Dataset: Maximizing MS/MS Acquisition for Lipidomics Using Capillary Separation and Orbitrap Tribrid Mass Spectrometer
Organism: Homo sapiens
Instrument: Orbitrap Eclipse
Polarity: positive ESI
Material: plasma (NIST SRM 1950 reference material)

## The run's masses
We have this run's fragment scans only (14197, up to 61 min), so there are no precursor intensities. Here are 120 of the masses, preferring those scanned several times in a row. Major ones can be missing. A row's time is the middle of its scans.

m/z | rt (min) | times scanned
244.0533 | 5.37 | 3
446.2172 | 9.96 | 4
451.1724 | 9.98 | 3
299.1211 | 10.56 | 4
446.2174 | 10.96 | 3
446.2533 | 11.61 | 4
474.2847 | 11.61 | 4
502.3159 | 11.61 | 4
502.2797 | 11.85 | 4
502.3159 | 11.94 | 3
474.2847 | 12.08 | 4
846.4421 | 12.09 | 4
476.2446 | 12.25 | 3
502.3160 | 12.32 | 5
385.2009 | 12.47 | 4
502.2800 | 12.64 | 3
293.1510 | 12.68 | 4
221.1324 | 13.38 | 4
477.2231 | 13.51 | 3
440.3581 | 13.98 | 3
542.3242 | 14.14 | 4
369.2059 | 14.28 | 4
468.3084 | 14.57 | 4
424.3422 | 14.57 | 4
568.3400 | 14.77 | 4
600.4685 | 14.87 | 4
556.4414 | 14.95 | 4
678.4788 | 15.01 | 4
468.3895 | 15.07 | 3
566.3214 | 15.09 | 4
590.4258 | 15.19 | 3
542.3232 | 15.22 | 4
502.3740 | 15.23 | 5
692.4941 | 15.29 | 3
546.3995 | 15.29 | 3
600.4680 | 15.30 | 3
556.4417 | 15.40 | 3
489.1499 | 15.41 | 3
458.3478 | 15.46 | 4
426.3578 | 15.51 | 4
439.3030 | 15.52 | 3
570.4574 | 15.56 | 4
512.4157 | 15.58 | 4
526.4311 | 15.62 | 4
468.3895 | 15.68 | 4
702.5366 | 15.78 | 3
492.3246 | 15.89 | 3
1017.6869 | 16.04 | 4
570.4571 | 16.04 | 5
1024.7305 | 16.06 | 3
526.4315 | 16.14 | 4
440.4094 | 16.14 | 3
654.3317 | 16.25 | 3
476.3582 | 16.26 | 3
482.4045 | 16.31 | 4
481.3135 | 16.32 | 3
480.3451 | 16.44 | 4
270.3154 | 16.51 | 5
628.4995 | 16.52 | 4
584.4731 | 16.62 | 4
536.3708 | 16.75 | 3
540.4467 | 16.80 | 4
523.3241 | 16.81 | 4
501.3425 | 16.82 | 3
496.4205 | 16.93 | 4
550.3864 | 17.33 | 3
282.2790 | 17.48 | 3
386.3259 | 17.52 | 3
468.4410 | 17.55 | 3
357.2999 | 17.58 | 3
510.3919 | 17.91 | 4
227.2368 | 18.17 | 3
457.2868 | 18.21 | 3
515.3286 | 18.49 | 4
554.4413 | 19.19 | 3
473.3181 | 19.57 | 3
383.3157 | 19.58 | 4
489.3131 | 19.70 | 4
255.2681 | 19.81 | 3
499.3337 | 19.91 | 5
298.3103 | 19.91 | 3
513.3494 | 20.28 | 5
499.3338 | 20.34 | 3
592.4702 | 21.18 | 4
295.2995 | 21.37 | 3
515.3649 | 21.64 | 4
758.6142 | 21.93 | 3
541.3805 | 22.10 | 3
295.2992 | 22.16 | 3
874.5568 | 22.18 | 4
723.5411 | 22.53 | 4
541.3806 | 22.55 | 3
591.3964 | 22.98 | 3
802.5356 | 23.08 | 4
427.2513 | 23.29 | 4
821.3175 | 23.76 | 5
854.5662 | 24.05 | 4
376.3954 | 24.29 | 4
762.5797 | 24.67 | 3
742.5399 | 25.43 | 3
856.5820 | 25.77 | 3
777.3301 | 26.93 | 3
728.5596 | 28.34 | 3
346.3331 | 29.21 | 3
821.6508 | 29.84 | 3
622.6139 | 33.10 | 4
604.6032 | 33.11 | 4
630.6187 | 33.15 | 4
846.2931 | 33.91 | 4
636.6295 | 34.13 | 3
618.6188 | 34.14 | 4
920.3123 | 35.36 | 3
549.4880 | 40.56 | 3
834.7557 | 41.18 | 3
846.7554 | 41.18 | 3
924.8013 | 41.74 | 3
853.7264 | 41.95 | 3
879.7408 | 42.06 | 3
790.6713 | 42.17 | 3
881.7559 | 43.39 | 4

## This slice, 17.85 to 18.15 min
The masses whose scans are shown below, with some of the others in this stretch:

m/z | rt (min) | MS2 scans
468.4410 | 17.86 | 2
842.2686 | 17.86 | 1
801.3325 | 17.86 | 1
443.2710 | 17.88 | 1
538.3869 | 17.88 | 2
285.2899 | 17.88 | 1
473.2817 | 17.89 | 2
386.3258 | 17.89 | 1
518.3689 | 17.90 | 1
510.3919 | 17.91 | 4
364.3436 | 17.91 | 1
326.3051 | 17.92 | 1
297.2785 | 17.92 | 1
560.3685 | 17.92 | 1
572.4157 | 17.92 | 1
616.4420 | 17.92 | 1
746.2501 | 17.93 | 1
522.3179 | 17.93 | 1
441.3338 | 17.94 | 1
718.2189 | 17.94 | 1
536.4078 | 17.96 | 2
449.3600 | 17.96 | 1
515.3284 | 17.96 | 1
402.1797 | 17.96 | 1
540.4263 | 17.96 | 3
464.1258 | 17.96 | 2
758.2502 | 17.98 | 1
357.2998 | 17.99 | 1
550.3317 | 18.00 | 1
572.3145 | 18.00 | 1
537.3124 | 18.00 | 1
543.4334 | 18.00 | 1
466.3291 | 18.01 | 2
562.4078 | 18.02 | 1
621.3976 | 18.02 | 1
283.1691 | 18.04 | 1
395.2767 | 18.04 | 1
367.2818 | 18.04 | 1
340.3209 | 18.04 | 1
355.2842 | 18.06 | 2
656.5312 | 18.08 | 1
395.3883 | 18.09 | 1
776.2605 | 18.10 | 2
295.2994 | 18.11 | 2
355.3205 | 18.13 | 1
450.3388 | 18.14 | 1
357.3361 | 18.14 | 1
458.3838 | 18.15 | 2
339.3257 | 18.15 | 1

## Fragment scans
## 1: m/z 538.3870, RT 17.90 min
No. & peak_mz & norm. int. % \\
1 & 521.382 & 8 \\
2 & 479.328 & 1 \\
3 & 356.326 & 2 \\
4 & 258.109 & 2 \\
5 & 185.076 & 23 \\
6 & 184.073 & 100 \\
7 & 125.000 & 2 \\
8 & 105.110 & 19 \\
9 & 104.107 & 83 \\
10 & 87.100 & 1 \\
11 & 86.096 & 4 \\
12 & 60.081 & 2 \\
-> Lipid: LPC 19:0 (C27H56NO7P, [M+H]+).
Peak formulas, by exact mass:
  184.073 C5H15NO4P+
  104.107 C5H14NO+
  86.096 C5H12N+

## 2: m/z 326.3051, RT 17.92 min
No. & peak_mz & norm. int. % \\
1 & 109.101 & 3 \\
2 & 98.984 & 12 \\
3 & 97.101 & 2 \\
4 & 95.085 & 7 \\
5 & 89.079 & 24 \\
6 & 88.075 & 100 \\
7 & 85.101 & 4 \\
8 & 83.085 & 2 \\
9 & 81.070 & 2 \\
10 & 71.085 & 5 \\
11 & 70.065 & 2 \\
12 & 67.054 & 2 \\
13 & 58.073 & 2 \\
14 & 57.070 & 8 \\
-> Composition C20H40NO2+; not identified further. Estimated probability 1.00.
Peak formulas, by exact mass:
  95.085 C7H11+
  88.075 C4H10NO+
  71.085 C5H11+
  57.070 C4H9+

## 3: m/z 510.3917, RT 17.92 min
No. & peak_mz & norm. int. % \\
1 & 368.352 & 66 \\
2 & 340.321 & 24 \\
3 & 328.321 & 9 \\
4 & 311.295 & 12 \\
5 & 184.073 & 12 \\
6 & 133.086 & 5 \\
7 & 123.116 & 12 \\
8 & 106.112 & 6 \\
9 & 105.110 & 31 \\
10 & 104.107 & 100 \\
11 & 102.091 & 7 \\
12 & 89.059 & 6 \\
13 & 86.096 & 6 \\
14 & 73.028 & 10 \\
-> Tentatively the lipid LPC O-18:0 (C26H56NO6P, [M+H]+). Estimated probability 0.58.
Peak formulas, by exact mass:
  368.352 C23H46NO2+
  340.321 C21H42NO2+
  328.321 C20H42NO2+ (C6H15O4P lost)
  311.295 C20H39O2+
  184.073 C5H15NO4P+
  123.116 C9H15+
  104.107 C5H14NO+
  102.091 C5H12NO+
  86.096 C5H12N+
  73.028 C3H5O2+

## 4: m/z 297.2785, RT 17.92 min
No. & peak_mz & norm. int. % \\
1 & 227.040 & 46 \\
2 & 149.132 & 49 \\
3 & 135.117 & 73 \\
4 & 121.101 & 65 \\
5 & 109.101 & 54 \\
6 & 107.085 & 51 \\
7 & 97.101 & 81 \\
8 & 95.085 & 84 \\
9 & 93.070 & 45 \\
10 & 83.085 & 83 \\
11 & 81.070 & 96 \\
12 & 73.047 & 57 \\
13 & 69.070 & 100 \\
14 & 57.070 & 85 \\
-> Composition C19H37O2+; not identified further. Estimated probability 1.00. Class: Fatty Acyls. May be an in-source fragment.
Peak formulas, by exact mass:
  149.132 C11H17+
  135.117 C10H15+
  121.101 C9H13+
  109.101 C8H13+ (C11H24O2 lost)
  107.085 C8H11+
  97.101 C7H13+
  95.085 C7H11+
  93.070 C7H9+
  83.085 C6H11+
  81.070 C6H9+
  69.070 C5H9+
  57.070 C4H9+

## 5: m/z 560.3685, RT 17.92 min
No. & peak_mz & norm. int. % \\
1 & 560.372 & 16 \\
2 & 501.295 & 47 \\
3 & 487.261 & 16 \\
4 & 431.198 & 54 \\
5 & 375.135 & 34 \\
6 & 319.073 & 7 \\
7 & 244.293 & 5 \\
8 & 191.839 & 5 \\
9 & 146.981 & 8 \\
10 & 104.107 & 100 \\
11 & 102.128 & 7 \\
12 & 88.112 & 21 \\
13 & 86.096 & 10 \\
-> Appears at about the same time as scan 1, and together they fit one molecule, C27H56NO7P, as [M+H]+ there and [M+Na]+ here. Probably PC O-19:0, C27H56NO7P, as [M+Na]+. Estimated probability 0.85.
Peak formulas, by exact mass:
  560.372 C27H56NNaO7P+ precursor
  501.295 C24H47NaO7P+ (C3H9N lost)
  146.981 C2H5NaO4P+
  104.107 C5H14NO+
  102.128 C6H16N+
  88.112 C5H14N+
  86.096 C5H12N+

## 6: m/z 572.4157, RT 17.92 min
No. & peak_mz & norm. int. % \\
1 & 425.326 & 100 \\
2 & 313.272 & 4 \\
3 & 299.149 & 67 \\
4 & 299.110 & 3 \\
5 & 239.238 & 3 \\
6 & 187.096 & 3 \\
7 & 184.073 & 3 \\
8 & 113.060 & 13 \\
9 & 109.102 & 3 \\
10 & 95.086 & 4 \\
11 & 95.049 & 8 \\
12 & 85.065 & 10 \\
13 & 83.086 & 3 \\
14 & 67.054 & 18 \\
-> Tentative composition C31H58NO8+.
Peak formulas, by exact mass:
  425.326 C25H45O5+ (C6H13NO3 lost)
  299.149 C15H23O6+
  113.060 C6H9O2+
  95.086 C7H11+
  95.049 C6H7O+
  85.065 C5H9O+
  67.054 C5H7+

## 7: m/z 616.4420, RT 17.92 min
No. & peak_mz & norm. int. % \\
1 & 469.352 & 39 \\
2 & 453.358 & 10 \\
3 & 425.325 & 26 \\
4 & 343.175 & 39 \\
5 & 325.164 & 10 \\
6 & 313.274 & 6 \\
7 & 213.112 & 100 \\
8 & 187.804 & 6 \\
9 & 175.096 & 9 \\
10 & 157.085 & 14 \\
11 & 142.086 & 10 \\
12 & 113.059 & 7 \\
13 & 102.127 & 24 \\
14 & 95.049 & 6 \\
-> Tentative formulas, best first: C33H62NO9+, score 0.72. Under C33H62NO9+: fragments: 469.352 C27H49O6+, 425.325 C25H45O5+, 343.175 C17H27O7+, 325.164 C17H25O6+, 213.112 C11H17O4+, 175.096 C8H15O4+, 157.085 C8H13O3+, 113.059 C6H9O2+, 95.049 C6H7O+. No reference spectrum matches.

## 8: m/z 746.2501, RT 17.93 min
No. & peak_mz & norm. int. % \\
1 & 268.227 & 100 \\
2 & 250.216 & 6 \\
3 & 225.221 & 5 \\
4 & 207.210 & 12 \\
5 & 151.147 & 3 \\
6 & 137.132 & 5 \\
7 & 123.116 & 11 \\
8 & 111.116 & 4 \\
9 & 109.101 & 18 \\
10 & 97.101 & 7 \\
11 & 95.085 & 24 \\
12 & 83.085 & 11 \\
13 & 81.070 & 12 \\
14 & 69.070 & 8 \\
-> The ion is best explained as C32H44NO19+.
Peak formulas, by exact mass:
  268.227 C16H30NO2+
  250.216 C16H28NO+
  225.221 C15H29O+
  207.210 C15H27+
  137.132 C10H17+
  123.116 C9H15+
  111.116 C8H15+
  109.101 C8H13+
  97.101 C7H13+
  95.085 C7H11+
  83.085 C6H11+
  81.070 C6H9+
  69.070 C5H9+

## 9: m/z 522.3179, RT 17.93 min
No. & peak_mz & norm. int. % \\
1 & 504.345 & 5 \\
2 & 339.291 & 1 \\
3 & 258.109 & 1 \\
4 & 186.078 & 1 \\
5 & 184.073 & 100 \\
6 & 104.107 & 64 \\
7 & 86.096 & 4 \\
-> Low-mass fragments fit 104.107 C5H14NO+. Tentative formulas, best first: C27H44N3O7+, score 0.24. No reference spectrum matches.

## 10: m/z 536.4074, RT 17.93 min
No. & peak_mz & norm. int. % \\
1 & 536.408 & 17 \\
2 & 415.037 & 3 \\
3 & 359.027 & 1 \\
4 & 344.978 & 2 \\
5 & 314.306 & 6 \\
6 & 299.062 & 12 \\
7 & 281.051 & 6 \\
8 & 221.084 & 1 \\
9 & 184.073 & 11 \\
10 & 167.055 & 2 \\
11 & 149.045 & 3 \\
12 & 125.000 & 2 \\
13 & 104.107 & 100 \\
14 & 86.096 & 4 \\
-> C28H59NO6P+; most likely C28H58NO6P as [M+H]+. No structure assigned. Estimated probability 0.89. Class: Glycerophospholipids.
Peak formulas, by exact mass:
  536.408 C28H59NO6P+ precursor
  314.306 C19H40NO2+
  184.073 C5H15NO4P+
  104.107 C5H14NO+

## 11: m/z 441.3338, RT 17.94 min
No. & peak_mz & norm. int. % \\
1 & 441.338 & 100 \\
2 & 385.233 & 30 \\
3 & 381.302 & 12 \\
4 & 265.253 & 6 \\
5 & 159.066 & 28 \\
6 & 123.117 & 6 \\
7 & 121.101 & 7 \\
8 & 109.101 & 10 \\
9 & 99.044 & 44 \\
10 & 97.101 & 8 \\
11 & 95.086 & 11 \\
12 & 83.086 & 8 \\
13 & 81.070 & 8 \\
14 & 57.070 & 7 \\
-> Low-mass fragments fit 159.066 C8H7N4+, 123.117 C9H15+, 121.101 C9H13+, 109.101 C8H13+, 99.044 C5H7O2+, 97.101 C7H13+, 95.086 C7H11+, 83.086 C6H11+, 81.070 C6H9+, 57.070 C4H9+. No formula scored well. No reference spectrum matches.

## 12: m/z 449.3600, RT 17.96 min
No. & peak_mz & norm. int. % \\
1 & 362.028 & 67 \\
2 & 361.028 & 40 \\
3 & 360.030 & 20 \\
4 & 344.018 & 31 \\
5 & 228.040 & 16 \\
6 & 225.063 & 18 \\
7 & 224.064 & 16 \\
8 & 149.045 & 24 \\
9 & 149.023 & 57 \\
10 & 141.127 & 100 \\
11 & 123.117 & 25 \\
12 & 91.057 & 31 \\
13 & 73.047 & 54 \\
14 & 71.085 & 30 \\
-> Composition C26H50NaO4+; not identified further. Another ion of the same compound would help confirm this. Much of the strong signal is not assigned to this ion.

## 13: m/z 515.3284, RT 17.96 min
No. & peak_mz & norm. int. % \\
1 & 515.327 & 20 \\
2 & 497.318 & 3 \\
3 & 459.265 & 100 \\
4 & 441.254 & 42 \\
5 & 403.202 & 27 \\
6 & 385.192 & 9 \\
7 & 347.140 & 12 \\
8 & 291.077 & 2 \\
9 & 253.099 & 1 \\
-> Tentative composition C31H48O4P+. Estimated probability 0.57.
Peak formulas, by exact mass:
  515.327 C31H48O4P+ precursor
  459.265 C27H40O4P+ (C4H8 lost)
  441.254 C27H38O3P+ (C4H10O lost)
  403.202 C23H32O4P+ (C8H16 lost)
  385.192 C23H30O3P+ (C8H18O lost)
  347.140 C19H24O4P+ (C12H24 lost)

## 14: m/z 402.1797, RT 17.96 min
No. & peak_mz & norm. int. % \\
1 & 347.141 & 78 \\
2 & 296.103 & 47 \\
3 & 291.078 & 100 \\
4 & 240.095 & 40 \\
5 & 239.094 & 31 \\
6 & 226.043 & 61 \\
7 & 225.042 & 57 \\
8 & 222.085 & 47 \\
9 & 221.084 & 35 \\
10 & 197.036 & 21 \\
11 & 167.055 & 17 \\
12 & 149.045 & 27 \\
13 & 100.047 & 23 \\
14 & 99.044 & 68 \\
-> Low-mass fragments fit 99.044 C5H7O2+. No formula scored well. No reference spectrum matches.

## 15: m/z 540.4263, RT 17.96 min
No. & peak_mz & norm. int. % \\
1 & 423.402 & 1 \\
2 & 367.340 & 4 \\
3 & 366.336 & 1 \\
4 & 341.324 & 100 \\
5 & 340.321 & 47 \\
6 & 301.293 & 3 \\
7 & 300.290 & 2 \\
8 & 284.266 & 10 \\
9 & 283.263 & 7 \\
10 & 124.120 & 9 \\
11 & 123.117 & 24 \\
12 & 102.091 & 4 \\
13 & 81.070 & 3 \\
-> C31H58NO6+; most likely C31H57NO6 as [M+H]+. No structure assigned.

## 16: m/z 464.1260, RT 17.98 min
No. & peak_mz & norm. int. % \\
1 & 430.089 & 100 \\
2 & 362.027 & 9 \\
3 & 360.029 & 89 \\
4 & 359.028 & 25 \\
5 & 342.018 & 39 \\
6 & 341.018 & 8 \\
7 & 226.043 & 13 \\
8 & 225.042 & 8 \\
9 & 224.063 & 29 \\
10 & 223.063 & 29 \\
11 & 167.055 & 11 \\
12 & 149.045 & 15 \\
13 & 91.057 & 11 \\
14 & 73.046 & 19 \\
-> Reads as siloxane background ion. This scan alone may not settle the call. Estimated probability 0.93.

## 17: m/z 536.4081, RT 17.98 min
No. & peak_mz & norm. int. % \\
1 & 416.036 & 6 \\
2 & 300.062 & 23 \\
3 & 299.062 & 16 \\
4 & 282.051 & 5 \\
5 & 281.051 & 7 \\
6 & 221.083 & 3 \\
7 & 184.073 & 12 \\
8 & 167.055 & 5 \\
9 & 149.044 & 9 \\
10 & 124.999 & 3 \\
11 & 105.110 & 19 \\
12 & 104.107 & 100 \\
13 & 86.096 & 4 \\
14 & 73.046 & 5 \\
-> C28H59NO6P+; most likely C28H58NO6P as [M+H]+. No structure assigned. Estimated probability 0.85. Class: Glycerophospholipids.
Peak formulas, by exact mass:
  184.073 C5H15NO4P+
  104.107 C5H14NO+
  86.096 C5H12N+

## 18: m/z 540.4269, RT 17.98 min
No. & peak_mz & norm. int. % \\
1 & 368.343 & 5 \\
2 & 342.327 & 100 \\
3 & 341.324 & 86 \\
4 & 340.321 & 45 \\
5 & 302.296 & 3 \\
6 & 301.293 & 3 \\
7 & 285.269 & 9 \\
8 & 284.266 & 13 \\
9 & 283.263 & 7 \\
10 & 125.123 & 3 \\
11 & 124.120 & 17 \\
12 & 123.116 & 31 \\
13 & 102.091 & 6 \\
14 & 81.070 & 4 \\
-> C31H58NO6+; most likely C31H57NO6 as [M+H]+. No structure assigned. Estimated probability 0.76. Class: Fatty Acyls. This scan alone may not settle the call.
Possible structures for C31H57NO6 [M+H]+ (probability):
  0.18 CCCCCCCCCCCCCCCC(=O)OCCN1C(C)(C)CC(OC(=O)CCC(=O)O)CC1(C)C (in silico)
  0.82 something else
Peak formulas, by exact mass:
  342.327 C25H42+•
  340.321 C21H42NO2+
  283.263 C18H35O2+
  123.116 C9H15+
  102.091 C5H12NO+
  81.070 C6H9+

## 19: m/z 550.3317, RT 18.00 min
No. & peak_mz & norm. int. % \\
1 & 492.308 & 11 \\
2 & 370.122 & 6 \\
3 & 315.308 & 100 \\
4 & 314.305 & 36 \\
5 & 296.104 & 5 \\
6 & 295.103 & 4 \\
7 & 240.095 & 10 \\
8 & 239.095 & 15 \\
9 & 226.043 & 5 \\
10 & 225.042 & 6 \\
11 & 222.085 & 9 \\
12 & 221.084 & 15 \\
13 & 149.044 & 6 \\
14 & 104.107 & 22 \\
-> Low-mass fragments fit 149.044 C5H9O5+, 104.107 C5H14NO+. No formula scored well. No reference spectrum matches.

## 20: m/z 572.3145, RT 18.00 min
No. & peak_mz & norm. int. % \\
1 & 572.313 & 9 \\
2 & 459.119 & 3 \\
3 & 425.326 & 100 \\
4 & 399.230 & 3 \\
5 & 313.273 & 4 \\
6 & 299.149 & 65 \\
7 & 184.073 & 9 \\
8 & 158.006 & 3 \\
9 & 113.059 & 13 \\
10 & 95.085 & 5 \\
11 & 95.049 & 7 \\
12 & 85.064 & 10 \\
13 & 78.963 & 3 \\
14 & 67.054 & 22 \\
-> Low-mass fragments fit 113.059 C6H9O2+, 95.049 C6H7O+, 85.064 C5H9O+, 67.054 C5H7+. Tentative formulas, best first: C32H47NO6P+, score 0.21. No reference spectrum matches.

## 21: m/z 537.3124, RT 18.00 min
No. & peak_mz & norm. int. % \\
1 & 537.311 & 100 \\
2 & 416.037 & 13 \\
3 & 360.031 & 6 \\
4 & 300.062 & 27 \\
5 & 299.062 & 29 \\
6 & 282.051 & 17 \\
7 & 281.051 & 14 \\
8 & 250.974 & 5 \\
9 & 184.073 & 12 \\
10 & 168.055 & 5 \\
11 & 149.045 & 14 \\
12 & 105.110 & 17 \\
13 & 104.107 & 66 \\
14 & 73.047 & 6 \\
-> Low-mass fragments fit 168.055 C10H6N3+, 104.107 C5H14NO+. No formula scored well. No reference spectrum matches.

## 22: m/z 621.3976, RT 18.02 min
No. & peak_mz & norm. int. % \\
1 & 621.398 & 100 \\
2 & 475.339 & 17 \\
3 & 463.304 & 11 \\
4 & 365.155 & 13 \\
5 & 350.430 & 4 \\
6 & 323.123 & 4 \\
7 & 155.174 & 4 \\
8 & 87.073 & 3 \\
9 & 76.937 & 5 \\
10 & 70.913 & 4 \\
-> Tentative composition C33H58NaO9+. Estimated probability 0.53.
Possible structures for C33H58O9 [M+Na]+ (probability):
  0.11 Borealoside C, COC1C(O)COC(OC(CCC(C)C2CC(O)C3C2(C)CCC2C4(C)CCC(O)CC4C(O)CC23O)C(C)C)C1O
  0.89 something else
Peak formulas, by exact mass:
  621.398 C33H58NaO9+ precursor
  475.339 C27H48NaO5+ (C6H10O4 lost)
  463.304 C27H43O6+
  365.155 C17H26NaO7+

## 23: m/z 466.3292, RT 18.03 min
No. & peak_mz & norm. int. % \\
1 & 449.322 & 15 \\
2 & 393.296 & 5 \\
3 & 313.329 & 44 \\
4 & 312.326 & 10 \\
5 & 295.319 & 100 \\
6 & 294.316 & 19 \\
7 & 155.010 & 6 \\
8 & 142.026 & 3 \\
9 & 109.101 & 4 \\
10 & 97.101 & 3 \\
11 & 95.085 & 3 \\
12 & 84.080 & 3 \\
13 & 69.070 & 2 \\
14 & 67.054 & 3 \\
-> Tentative composition C23H49NO6P+.

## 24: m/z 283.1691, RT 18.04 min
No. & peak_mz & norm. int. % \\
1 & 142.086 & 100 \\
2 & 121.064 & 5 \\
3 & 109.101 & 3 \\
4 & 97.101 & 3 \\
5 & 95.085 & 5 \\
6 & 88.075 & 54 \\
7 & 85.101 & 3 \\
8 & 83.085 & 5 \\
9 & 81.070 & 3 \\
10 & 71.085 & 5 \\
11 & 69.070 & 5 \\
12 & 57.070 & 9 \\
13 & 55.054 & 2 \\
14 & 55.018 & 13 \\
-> Tentative composition C19H23O2+. May be an in-source fragment. Much of the strong signal is not assigned to this ion.

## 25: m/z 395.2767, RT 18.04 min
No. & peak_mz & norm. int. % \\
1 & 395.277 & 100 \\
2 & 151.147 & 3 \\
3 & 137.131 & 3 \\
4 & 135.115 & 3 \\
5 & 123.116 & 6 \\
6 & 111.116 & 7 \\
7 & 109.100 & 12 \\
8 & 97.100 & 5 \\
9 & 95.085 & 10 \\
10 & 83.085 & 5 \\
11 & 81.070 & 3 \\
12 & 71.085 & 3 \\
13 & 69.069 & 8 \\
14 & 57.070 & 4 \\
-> Low-mass fragments fit 151.147 C11H19+, 123.116 C9H15+, 111.116 C8H15+, 109.100 C8H13+, 97.100 C7H13+, 95.085 C7H11+, 83.085 C6H11+, 81.070 C6H9+, 71.085 C5H11+, 69.069 C5H9+, 57.070 C4H9+. Tentative formulas, best first: C21H40NaO5+, score 0.19; C27H39S+, score 0.13. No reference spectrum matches.

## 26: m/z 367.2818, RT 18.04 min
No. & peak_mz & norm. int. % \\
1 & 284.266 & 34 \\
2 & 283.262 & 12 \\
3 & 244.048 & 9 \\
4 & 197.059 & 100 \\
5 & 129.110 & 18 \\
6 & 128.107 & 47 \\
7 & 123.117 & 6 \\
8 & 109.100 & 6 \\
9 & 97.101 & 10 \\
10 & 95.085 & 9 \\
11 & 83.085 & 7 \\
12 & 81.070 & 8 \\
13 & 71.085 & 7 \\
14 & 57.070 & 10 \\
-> Low-mass fragments fit 128.107 C7H14NO+, 123.117 C9H15+, 109.100 C8H13+, 97.101 C7H13+, 95.085 C7H11+, 83.085 C6H11+, 81.070 C6H9+, 71.085 C5H11+, 57.070 C4H9+. No formula scored well. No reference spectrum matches.

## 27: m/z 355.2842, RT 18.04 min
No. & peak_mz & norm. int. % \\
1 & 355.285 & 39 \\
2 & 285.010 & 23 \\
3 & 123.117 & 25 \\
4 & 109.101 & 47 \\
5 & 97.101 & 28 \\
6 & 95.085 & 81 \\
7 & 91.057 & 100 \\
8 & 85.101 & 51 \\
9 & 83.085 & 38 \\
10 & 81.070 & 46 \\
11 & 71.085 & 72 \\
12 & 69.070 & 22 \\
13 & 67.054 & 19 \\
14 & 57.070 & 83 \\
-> C21H39O4+; most likely C21H38O4 as [M+H]+. No structure assigned. Estimated probability 0.91.
Peak formulas, by exact mass:
  355.285 C21H39O4+ precursor
  123.117 C9H15+
  109.101 C8H13+
  97.101 C7H13+
  95.085 C7H11+
  85.101 C6H13+
  83.085 C6H11+
  81.070 C6H9+
  71.085 C5H11+
  69.070 C5H9+
  67.054 C5H7+
  57.070 C4H9+

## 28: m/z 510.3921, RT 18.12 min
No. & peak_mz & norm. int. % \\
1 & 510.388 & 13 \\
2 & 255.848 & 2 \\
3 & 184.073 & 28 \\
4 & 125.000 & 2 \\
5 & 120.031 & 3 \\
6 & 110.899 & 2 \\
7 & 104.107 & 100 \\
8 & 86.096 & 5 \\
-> Probably LPC O-18:0, C26H56NO6P, as [M+H]+. Estimated probability 0.76.
Peak formulas, by exact mass:
  510.388 C26H57NO6P+ precursor
  184.073 C5H15NO4P+
  104.107 C5H14NO+
  86.096 C5H12N+

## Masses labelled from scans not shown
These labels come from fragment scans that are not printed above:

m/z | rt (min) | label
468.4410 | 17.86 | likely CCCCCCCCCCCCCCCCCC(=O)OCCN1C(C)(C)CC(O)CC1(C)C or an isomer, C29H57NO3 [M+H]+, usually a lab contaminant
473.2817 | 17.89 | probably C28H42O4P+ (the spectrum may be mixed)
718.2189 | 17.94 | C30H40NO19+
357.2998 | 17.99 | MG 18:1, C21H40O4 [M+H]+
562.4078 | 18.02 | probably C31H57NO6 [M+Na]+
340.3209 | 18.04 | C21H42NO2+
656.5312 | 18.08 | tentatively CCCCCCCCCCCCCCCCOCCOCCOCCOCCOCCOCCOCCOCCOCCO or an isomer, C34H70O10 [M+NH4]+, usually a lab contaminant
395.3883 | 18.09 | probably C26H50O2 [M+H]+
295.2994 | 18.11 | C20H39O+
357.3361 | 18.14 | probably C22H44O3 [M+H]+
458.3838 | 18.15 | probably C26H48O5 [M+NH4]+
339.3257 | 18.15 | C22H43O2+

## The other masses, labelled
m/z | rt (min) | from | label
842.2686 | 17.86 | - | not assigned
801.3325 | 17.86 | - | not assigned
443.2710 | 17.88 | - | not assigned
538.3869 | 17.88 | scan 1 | LPC 19:0, C27H56NO7P [M+H]+
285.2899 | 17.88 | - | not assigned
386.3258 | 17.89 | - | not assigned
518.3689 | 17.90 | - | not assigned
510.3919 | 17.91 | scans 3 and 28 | likely LPC O-18:0, C26H56NO6P [M+H]+
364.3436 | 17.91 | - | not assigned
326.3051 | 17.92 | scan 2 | C20H40NO2+
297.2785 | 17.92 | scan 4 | C19H37O2+
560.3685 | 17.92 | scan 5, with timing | probably [M+Na]+ of the molecule that gives 538.3869 (LPC 19:0)
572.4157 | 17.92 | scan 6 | tentatively C31H58NO8+
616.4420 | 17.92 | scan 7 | not assigned
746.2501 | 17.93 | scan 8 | C32H44NO19+
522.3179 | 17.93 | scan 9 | not assigned
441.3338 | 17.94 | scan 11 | not assigned
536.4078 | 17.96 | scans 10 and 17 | probably C28H58NO6P [M+H]+
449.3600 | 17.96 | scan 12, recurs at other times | probably C26H50NaO4+ (the spectrum may be mixed) (perhaps background, or a peak's tail)
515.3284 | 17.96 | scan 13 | tentatively C31H48O4P+
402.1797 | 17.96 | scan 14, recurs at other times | not assigned (perhaps background, or a peak's tail)
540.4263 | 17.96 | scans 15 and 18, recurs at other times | probably C31H57NO6 [M+H]+ (perhaps background, or a peak's tail)
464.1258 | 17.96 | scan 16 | probably a siloxane background ion
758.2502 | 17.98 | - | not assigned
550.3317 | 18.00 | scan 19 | not assigned
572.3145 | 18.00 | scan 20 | not assigned
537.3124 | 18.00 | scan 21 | not assigned
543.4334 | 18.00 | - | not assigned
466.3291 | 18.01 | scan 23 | tentatively C23H49NO6P+
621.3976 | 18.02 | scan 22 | tentatively C33H58NaO9+
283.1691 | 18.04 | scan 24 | tentatively C19H23O2+ (the spectrum may be mixed)
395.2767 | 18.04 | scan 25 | not assigned
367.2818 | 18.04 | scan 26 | not assigned
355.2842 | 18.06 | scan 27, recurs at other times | probably C21H38O4 [M+H]+ (perhaps background, or a peak's tail)
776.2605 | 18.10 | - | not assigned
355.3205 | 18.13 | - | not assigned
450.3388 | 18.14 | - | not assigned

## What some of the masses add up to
- At 17.88 min, 2 masses probably come from one molecule, LPC 19:0 (C27H56NO7P): 538.3869 [M+H]+ and 560.3685 [M+Na]+.